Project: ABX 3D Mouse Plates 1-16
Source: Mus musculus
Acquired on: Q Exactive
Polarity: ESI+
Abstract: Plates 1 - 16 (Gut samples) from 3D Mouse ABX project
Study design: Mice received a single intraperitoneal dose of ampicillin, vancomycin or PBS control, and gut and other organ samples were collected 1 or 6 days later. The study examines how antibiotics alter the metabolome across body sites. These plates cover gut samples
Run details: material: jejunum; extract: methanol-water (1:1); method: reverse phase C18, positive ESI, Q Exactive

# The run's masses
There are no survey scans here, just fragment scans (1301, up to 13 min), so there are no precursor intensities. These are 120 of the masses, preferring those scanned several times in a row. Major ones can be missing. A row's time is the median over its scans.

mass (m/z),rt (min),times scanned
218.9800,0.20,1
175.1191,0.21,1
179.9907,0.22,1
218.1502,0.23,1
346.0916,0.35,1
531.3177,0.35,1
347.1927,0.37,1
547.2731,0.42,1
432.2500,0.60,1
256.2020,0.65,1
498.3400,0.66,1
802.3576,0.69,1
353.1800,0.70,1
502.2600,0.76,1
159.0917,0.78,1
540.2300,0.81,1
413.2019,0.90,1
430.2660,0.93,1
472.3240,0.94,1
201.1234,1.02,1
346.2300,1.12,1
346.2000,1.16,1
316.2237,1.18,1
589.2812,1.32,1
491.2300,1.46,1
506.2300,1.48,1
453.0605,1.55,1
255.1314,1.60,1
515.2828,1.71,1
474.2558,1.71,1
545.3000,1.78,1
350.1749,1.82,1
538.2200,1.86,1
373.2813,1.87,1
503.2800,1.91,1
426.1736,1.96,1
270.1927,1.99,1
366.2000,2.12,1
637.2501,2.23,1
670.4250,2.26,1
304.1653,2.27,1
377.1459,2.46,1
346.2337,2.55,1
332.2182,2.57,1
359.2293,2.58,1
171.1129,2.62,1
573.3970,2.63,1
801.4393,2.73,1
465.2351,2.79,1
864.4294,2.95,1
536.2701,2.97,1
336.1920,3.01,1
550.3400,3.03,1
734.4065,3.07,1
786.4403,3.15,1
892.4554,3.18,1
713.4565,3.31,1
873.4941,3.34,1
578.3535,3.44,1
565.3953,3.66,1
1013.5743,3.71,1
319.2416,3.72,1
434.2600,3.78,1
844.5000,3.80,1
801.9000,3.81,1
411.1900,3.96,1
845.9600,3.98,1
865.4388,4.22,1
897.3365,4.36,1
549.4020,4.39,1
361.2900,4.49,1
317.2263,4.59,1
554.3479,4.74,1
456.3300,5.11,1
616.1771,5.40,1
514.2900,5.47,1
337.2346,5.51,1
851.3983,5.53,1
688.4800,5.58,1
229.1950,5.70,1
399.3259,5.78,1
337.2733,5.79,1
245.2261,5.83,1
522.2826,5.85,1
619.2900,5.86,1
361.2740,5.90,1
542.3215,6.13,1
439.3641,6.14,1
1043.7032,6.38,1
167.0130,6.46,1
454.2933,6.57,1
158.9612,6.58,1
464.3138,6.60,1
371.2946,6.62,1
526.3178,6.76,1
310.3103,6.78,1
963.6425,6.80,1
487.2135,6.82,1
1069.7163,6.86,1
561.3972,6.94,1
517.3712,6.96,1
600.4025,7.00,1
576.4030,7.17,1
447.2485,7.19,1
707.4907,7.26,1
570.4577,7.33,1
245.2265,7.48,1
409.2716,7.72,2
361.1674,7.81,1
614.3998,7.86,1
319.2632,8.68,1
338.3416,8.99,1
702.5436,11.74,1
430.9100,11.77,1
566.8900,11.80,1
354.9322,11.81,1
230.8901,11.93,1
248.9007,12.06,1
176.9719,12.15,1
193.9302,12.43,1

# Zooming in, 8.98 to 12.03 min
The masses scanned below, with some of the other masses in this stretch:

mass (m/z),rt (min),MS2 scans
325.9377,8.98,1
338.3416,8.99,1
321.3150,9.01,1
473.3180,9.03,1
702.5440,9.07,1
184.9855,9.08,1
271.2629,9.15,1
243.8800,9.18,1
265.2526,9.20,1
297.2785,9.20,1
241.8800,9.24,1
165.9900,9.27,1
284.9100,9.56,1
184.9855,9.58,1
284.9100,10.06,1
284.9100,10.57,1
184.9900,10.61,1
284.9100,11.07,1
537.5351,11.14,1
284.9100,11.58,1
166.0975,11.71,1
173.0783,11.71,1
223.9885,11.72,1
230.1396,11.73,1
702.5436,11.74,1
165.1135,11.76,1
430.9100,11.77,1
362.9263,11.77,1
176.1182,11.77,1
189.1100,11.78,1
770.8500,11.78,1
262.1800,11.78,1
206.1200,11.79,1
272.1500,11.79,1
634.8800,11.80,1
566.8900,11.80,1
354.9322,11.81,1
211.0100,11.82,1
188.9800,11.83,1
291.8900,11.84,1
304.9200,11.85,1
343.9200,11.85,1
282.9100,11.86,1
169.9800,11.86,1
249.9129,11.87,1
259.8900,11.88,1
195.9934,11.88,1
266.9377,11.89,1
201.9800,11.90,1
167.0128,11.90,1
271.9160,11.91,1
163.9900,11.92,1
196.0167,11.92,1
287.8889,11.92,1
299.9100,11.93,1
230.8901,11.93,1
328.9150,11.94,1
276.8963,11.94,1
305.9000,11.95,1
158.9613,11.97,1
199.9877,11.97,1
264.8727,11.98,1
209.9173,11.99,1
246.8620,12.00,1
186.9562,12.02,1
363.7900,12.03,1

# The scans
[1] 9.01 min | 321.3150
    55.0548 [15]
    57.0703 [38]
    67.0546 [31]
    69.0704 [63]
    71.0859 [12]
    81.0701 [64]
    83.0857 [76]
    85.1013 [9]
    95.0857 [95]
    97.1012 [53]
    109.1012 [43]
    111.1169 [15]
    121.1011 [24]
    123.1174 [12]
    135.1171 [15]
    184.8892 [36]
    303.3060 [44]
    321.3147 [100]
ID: The ion is C22H41O+. Estimated probability 1.00. Likely class: Fatty Acyls.
Fragment ions: 55.0548 C4H7+ | 57.0703 C4H9+ | 67.0546 C5H7+ | 69.0704 C5H9+ | 71.0859 C5H11+ | 81.0701 C6H9+ | 83.0857 C6H11+ | 85.1013 C6H13+ | 95.0857 C7H11+ | 97.1012 C7H13+ | 109.1012 C8H13+ | 111.1169 C8H15+ | 121.1011 C9H13+ | 123.1174 C9H15+ | 135.1171 C10H15+ | 303.3060 C22H39+ loss of H2O | 321.3147 C22H41O+ precursor

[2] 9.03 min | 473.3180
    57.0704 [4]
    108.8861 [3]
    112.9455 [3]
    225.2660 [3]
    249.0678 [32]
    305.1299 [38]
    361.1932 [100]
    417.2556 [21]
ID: Likely formula C29H45O3P ([M+H]+, ion C29H46O3P+). Estimated probability 0.92. Likely class: Benzene and substituted derivatives.
Fragment ions: 57.0704 C4H9+ | 249.0678 C13H14O3P+ | 305.1299 C17H22O3P+ | 361.1932 C21H30O3P+ | 417.2556 C25H38O3P+ loss of C4H8
Chance of each structure for C29H45O3P [M+H]+: CC(C)(C)c1ccc(OP(C)(=O)Oc2ccc(C(C)(C)C)cc2C(C)(C)C)c(C(C)(C)C)c1 (0.25) | bis(2,4-ditert-butylphenyl) methyl phosphite, COP(Oc1ccc(C(C)(C)C)cc1C(C)(C)C)Oc1ccc(C(C)(C)C)cc1C(C)(C)C (0.14) | Cc1cc(C(C)(C)C)c(OP(O)Oc2ccc(C(C)(C)C)cc2C(C)(C)C)c(C(C)(C)C)c1 (0.11) | not listed (0.50)

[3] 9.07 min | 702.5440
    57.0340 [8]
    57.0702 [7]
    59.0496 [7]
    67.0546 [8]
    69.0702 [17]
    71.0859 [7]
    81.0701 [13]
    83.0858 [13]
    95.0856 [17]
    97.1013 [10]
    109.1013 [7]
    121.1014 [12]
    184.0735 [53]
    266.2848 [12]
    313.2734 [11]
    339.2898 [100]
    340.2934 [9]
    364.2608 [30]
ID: The ion is C39H77NO7P+. Estimated probability 1.00. Likely class: Glycerophospholipids.
Fragment ions: 57.0340 C3H5O+ | 57.0702 C4H9+ | 59.0496 C3H7O+ | 67.0546 C5H7+ | 69.0702 C5H9+ | 71.0859 C5H11+ | 81.0701 C6H9+ | 83.0858 C6H11+ | 95.0856 C7H11+ | 97.1013 C7H13+ | 109.1013 C8H13+ | 121.1014 C9H13+ | 184.0735 C5H15NO4P+ | 266.2848 C18H36N+ | 313.2734 C19H37O3+ | 339.2898 C21H39O3+ | 364.2608 C18H39NO4P+

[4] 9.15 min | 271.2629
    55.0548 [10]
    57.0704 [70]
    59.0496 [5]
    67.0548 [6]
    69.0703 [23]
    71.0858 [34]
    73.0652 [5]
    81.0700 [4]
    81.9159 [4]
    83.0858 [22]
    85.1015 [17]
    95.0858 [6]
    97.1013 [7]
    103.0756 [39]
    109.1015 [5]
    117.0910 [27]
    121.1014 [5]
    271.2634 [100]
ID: Likely formula C17H34O2 ([M+H]+, ion C17H35O2+). Estimated probability 0.97. Likely class: Fatty Acyls.
Fragment ions: 55.0548 C4H7+ | 57.0704 C4H9+ | 59.0496 C3H7O+ | 67.0548 C5H7+ | 69.0703 C5H9+ | 71.0858 C5H11+ | 73.0652 C4H9O+ | 81.0700 C6H9+ | 83.0858 C6H11+ | 85.1015 C6H13+ | 95.0858 C7H11+ | 97.1013 C7H13+ | 103.0756 C5H11O2+ | 109.1015 C8H13+ | 117.0910 C6H13O2+ | 121.1014 C9H13+ | 271.2634 C17H35O2+ precursor
Chance of each structure for C17H34O2 [M+H]+: Methyl hexadecanoate, CCCCCCCCCCCCCCCC(=O)OC (0.37) | not listed (0.63)

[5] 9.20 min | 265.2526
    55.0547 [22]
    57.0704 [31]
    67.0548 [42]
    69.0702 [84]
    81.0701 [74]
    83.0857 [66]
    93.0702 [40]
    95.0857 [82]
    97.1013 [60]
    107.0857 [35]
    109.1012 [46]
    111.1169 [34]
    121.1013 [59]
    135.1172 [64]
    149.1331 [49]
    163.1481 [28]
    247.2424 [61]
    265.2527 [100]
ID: The ion is C18H33O+. Estimated probability 1.00. Likely class: Fatty Acyls.
Fragment ions: 55.0547 C4H7+ | 57.0704 C4H9+ | 67.0548 C5H7+ | 69.0702 C5H9+ | 81.0701 C6H9+ | 83.0857 C6H11+ | 93.0702 C7H9+ | 95.0857 C7H11+ | 97.1013 C7H13+ | 107.0857 C8H11+ | 109.1012 C8H13+ | 111.1169 C8H15+ | 121.1013 C9H13+ | 135.1172 C10H15+ | 149.1331 C11H17+ | 163.1481 C12H19+ | 247.2424 C18H31+ loss of H2O | 265.2527 C18H33O+ precursor

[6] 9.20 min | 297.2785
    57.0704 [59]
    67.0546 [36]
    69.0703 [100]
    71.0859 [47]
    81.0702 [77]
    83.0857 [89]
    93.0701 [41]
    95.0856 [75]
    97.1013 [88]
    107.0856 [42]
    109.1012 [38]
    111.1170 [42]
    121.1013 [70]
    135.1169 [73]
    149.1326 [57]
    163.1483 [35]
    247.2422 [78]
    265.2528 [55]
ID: A weak lead: FA 18:1 methyl ester, C19H36O2, [M+H]+. Estimated probability 0.65.
Fragment ions: 57.0704 C4H9+ | 67.0546 C5H7+ | 69.0703 C5H9+ | 71.0859 C5H11+ | 81.0702 C6H9+ | 83.0857 C6H11+ | 93.0701 C7H9+ | 95.0856 C7H11+ | 97.1013 C7H13+ | 107.0856 C8H11+ | 109.1012 C8H13+ | 111.1170 C8H15+ | 121.1013 C9H13+ | 135.1169 C10H15+ | 149.1326 C11H17+ | 163.1483 C12H19+ | 247.2422 C18H31+ | 265.2528 C18H33O+ loss of CH4O

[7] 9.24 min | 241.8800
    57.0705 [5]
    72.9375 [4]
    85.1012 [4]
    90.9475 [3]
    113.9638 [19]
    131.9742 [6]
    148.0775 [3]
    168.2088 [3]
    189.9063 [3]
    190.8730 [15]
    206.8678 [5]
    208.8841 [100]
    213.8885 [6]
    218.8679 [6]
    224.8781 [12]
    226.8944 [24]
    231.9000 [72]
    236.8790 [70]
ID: Likely inorganic or metal-containing ion. Estimated probability 0.80.

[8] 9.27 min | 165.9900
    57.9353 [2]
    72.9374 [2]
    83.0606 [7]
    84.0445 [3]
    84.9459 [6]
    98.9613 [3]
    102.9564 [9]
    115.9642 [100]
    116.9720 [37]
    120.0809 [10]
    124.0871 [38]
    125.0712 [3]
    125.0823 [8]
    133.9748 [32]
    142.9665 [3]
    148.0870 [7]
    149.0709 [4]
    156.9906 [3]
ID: Likely inorganic or metal-containing ion. Estimated probability 0.80.

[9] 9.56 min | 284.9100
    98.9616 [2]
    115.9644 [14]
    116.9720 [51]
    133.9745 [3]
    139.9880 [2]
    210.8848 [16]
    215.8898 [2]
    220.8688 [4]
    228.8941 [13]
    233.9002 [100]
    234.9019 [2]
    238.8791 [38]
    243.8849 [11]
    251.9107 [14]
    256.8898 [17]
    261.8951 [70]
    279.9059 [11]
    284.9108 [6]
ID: Likely inorganic or metal-containing ion. Estimated probability 0.80.

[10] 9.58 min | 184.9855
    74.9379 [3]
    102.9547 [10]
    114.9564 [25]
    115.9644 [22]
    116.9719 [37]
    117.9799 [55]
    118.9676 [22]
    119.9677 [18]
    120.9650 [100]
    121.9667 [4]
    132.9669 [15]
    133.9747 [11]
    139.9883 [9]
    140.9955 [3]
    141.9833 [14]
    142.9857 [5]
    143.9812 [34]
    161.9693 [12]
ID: Likely inorganic or metal-containing ion. This scan alone may not settle the call. Estimated probability 0.78.

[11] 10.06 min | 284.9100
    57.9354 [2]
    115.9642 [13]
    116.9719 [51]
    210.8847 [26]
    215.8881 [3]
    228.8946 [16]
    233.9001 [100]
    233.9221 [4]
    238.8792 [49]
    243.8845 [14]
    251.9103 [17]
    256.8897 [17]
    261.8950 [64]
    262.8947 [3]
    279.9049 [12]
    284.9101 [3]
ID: Likely inorganic or metal-containing ion. Estimated probability 0.80.

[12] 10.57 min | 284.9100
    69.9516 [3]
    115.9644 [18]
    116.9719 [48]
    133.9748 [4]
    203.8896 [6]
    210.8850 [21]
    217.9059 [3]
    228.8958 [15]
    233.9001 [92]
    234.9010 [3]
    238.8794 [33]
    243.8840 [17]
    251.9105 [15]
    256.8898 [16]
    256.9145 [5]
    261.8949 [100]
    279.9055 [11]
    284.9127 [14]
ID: Likely inorganic or metal-containing ion. Estimated probability 0.80.

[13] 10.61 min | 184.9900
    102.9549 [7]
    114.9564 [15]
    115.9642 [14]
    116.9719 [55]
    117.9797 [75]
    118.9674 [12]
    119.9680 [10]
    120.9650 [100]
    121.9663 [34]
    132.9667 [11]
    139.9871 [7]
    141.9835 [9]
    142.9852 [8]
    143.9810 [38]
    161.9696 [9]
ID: Likely inorganic or metal-containing ion. Estimated probability 0.80.

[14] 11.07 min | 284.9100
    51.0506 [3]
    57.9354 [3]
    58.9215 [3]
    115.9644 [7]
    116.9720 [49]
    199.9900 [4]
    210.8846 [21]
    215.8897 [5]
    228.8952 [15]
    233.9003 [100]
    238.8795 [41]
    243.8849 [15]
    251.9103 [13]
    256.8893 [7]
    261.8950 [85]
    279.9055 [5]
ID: Likely inorganic or metal-containing ion. Estimated probability 0.80.

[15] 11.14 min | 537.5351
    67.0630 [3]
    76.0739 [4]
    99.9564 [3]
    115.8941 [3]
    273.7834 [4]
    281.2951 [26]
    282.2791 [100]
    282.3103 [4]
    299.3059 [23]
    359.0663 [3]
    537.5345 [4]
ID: Tentatively N-[2-(hexadecanoylamino)ethyl]hexadecanamide, CCCCCCCCCCCCCCCC(=O)NCCNC(=O)CCCCCCCCCCCCCCC or a related isomer (C34H68N2O2, [M+H]+). Estimated probability 0.55. Likely class: Fatty Acyls.
Fragment ions: 281.2951 C18H37N2+ | 282.2791 C18H36NO+ | 299.3059 C18H39N2O+ | 537.5345 C34H69N2O2+ precursor

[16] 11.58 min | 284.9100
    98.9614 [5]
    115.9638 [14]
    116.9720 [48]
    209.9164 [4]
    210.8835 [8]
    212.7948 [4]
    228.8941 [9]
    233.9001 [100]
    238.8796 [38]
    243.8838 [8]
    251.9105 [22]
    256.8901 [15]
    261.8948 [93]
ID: Likely inorganic or metal-containing ion. Estimated probability 0.80.

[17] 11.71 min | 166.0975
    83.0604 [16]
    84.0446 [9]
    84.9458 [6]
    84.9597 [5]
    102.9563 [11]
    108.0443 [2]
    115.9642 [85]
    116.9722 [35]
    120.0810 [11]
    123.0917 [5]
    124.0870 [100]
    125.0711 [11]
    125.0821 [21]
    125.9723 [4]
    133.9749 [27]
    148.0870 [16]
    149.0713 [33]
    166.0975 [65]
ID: The ion is C8H12N3O+. This scan alone may not settle the call.

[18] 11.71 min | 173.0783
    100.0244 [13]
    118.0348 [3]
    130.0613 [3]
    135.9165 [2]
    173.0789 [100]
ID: Likely inorganic or metal-containing ion. This scan alone may not settle the call. Estimated probability 0.78.

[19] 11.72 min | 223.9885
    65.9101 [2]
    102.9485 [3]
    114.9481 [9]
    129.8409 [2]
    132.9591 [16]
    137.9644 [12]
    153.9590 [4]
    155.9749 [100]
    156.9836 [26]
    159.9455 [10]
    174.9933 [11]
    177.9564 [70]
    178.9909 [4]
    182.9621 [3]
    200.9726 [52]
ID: Likely inorganic or metal-containing ion. Estimated probability 0.80.

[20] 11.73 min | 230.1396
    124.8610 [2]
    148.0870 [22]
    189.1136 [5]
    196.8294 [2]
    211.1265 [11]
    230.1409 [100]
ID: Likely formula C12H15N5 ([M+H]+, ion C12H16N5+). Estimated probability 0.81.
Fragment ions: 148.0870 C8H10N3+ loss of C4H6N2 | 189.1136 C10H13N4+ loss of C2H3N | 230.1409 C12H16N5+ precursor

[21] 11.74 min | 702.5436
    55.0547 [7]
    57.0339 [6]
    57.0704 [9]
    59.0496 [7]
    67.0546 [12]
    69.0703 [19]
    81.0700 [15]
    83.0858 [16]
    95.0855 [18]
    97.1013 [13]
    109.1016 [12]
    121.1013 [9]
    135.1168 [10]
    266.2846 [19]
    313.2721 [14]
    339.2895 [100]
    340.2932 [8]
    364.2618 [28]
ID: The ion is C39H77NO7P+. Estimated probability 0.99. Likely class: Glycerophospholipids.
Fragment ions: 55.0547 C4H7+ | 57.0339 C3H5O+ | 57.0704 C4H9+ | 59.0496 C3H7O+ | 67.0546 C5H7+ | 69.0703 C5H9+ | 81.0700 C6H9+ | 83.0858 C6H11+ | 95.0855 C7H11+ | 97.1013 C7H13+ | 109.1016 C8H13+ | 121.1013 C9H13+ | 135.1168 C10H15+ | 266.2846 C18H36N+ | 339.2895 C21H39O3+ | 364.2618 C18H39NO4P+

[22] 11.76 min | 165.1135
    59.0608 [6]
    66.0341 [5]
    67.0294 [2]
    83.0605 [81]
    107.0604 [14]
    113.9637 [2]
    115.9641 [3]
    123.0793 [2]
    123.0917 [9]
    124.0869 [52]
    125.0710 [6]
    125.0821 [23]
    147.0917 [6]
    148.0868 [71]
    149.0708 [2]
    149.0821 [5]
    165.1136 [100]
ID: The ion is C8H13N4+. Estimated probability 1.00.
Fragment ions: 59.0608 C2H7N2+ | 66.0341 C4H4N+ loss of C4H9N3 | 83.0605 C4H7N2+ loss of C4H6N2 | 107.0604 C6H7N2+ loss of C2H6N2 | 123.0917 C7H11N2+ loss of CH2N2 | 124.0869 C6H10N3+ loss of C2H3N | 125.0821 C5H9N4+ loss of C3H4 | 148.0868 C8H10N3+ loss of NH3 | 149.0821 C7H9N4+ loss of CH4 | 165.1136 C8H13N4+ precursor

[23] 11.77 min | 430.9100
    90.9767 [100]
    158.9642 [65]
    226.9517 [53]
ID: Likely salt cluster ion. Estimated probability 0.80.

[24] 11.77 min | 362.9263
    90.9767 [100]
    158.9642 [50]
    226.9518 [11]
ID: Likely salt cluster ion. Estimated probability 0.94.

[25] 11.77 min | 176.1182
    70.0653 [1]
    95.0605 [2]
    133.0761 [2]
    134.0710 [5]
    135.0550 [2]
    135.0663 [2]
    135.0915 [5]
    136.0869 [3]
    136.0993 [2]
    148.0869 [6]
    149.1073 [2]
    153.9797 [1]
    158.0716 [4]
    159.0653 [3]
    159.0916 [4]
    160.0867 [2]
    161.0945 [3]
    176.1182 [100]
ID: The ion is C10H14N3+. Estimated probability 0.98.
Fragment ions: 70.0653 C4H8N+ | 95.0605 C5H7N2+ loss of C5H7N | 133.0761 C8H9N2+ loss of C2H5N | 134.0710 C7H8N3+ loss of C3H6 | 135.0915 C8H11N2+ loss of C2H3N | 136.0869 C7H10N3+ loss of C3H4 | 136.0993 C8H12N2+• | 148.0869 C8H10N3+ loss of C2H4 | 149.1073 C9H13N2+ loss of HCN | 159.0916 C10H11N2+ loss of NH3 | 160.0867 C9H10N3+ loss of CH4 | 161.0945 C9H11N3+• | 176.1182 C10H14N3+ precursor

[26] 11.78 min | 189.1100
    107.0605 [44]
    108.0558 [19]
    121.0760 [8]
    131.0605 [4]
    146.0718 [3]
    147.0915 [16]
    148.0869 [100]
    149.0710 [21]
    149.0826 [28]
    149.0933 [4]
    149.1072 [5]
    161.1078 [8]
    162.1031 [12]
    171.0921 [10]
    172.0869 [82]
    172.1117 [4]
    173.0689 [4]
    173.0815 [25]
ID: Low-mass fragments fit 121.0760 C7H9N2+, 108.0558 C5H6N3+, 107.0605 C6H7N2+.

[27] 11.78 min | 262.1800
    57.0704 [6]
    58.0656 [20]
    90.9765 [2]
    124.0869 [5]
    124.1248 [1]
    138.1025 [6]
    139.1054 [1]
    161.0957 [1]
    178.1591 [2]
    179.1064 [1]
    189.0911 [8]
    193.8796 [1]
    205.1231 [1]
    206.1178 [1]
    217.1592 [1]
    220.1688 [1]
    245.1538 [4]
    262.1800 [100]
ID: The ion is C16H24NO2+. Estimated probability 1.00.
Fragment ions: 57.0704 C4H9+ | 58.0656 C3H8N+ | 161.0957 C11H13O+ | 178.1591 C12H20N+ loss of C4H4O2 | 179.1064 C11H15O2+ loss of C5H9N | 189.0911 C12H13O2+ loss of C4H11N | 206.1178 C12H16NO2+ loss of C4H8 | 217.1592 C15H21O+ loss of CH3NO | 245.1538 C16H21O2+ loss of NH3 | 262.1800 C16H24NO2+ precursor

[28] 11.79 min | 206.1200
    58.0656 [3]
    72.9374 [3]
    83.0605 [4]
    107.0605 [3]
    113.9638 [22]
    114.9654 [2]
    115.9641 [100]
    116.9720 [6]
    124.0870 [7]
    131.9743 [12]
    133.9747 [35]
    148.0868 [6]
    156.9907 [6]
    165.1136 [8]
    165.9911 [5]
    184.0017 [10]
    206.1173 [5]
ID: Not annotated.

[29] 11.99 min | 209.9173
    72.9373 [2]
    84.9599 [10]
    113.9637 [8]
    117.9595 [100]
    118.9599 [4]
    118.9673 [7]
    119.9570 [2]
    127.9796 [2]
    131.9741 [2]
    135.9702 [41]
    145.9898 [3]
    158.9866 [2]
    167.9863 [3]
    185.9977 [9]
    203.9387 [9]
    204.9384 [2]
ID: Likely inorganic or metal-containing ion. Estimated probability 0.80.

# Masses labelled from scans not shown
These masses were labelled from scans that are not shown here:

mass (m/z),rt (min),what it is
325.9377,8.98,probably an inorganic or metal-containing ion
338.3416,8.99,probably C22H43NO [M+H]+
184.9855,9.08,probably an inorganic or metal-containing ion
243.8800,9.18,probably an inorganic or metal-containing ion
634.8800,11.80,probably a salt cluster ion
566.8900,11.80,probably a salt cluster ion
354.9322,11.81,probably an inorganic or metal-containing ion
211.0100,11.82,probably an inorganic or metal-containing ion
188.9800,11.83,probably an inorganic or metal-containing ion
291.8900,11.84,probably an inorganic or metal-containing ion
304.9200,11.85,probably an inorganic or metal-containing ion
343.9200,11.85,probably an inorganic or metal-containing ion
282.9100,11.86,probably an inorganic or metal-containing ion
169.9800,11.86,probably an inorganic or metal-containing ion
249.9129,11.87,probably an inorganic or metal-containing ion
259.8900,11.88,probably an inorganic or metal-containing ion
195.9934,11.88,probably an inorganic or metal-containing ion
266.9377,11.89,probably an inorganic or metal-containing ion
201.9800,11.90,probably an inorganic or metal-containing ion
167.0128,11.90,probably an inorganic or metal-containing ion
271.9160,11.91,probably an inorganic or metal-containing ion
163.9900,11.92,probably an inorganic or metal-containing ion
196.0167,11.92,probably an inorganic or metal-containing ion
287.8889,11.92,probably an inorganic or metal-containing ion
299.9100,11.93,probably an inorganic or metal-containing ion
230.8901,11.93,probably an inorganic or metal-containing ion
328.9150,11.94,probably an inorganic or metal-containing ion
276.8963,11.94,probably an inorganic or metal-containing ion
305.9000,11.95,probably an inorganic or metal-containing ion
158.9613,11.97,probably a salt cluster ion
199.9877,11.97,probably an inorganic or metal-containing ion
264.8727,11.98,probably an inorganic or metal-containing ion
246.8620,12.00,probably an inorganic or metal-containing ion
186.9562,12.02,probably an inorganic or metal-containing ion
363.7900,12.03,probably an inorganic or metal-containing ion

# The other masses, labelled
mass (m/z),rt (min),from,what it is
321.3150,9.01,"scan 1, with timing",probably [M+H-NH3]+ of the molecule that gives 338.3416 (C22H43NO)
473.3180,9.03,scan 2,probably C29H45O3P [M+H]+
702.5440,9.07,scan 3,C39H77NO7P+
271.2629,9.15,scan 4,probably C17H34O2 [M+H]+
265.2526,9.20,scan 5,C18H33O+
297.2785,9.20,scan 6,"tentatively FA 18:1 methyl ester, C19H36O2 [M+H]+"
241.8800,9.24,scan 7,probably an inorganic or metal-containing ion
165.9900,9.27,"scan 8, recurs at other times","probably an inorganic or metal-containing ion (perhaps background, or a peak's tail)"
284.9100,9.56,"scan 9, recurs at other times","probably an inorganic or metal-containing ion (perhaps background, or a peak's tail)"
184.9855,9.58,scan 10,probably an inorganic or metal-containing ion
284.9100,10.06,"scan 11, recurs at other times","probably an inorganic or metal-containing ion (perhaps background, or a peak's tail)"
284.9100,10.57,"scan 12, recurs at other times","probably an inorganic or metal-containing ion (perhaps background, or a peak's tail)"
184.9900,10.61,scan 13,probably an inorganic or metal-containing ion
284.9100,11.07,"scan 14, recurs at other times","probably an inorganic or metal-containing ion (perhaps background, or a peak's tail)"
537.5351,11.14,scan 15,"tentatively N-[2-(hexadecanoylamino)ethyl]hexadecanamide or an isomer, C34H68N2O2 [M+H]+, usually a lab contaminant"
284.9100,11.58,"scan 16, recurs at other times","probably an inorganic or metal-containing ion (perhaps background, or a peak's tail)"
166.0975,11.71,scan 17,probably C8H12N3O+
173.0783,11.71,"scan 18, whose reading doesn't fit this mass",unlabelled
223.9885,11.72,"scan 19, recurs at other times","probably an inorganic or metal-containing ion (perhaps background, or a peak's tail)"
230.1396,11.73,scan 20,probably C12H15N5 [M+H]+
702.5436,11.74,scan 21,C39H77NO7P+
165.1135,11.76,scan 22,C8H13N4+
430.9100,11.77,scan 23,probably a salt cluster ion
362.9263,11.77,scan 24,probably a salt cluster ion
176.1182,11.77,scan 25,C10H14N3+
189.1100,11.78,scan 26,unlabelled
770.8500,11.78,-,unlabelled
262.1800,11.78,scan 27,C16H24NO2+
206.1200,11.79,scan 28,unlabelled
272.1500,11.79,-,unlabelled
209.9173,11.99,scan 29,probably an inorganic or metal-containing ion

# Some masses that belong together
- At 8.99 min, 2 masses probably come from one molecule, C22H43NO: 338.3416 [M+H]+ and 321.3150 [M+H-NH3]+.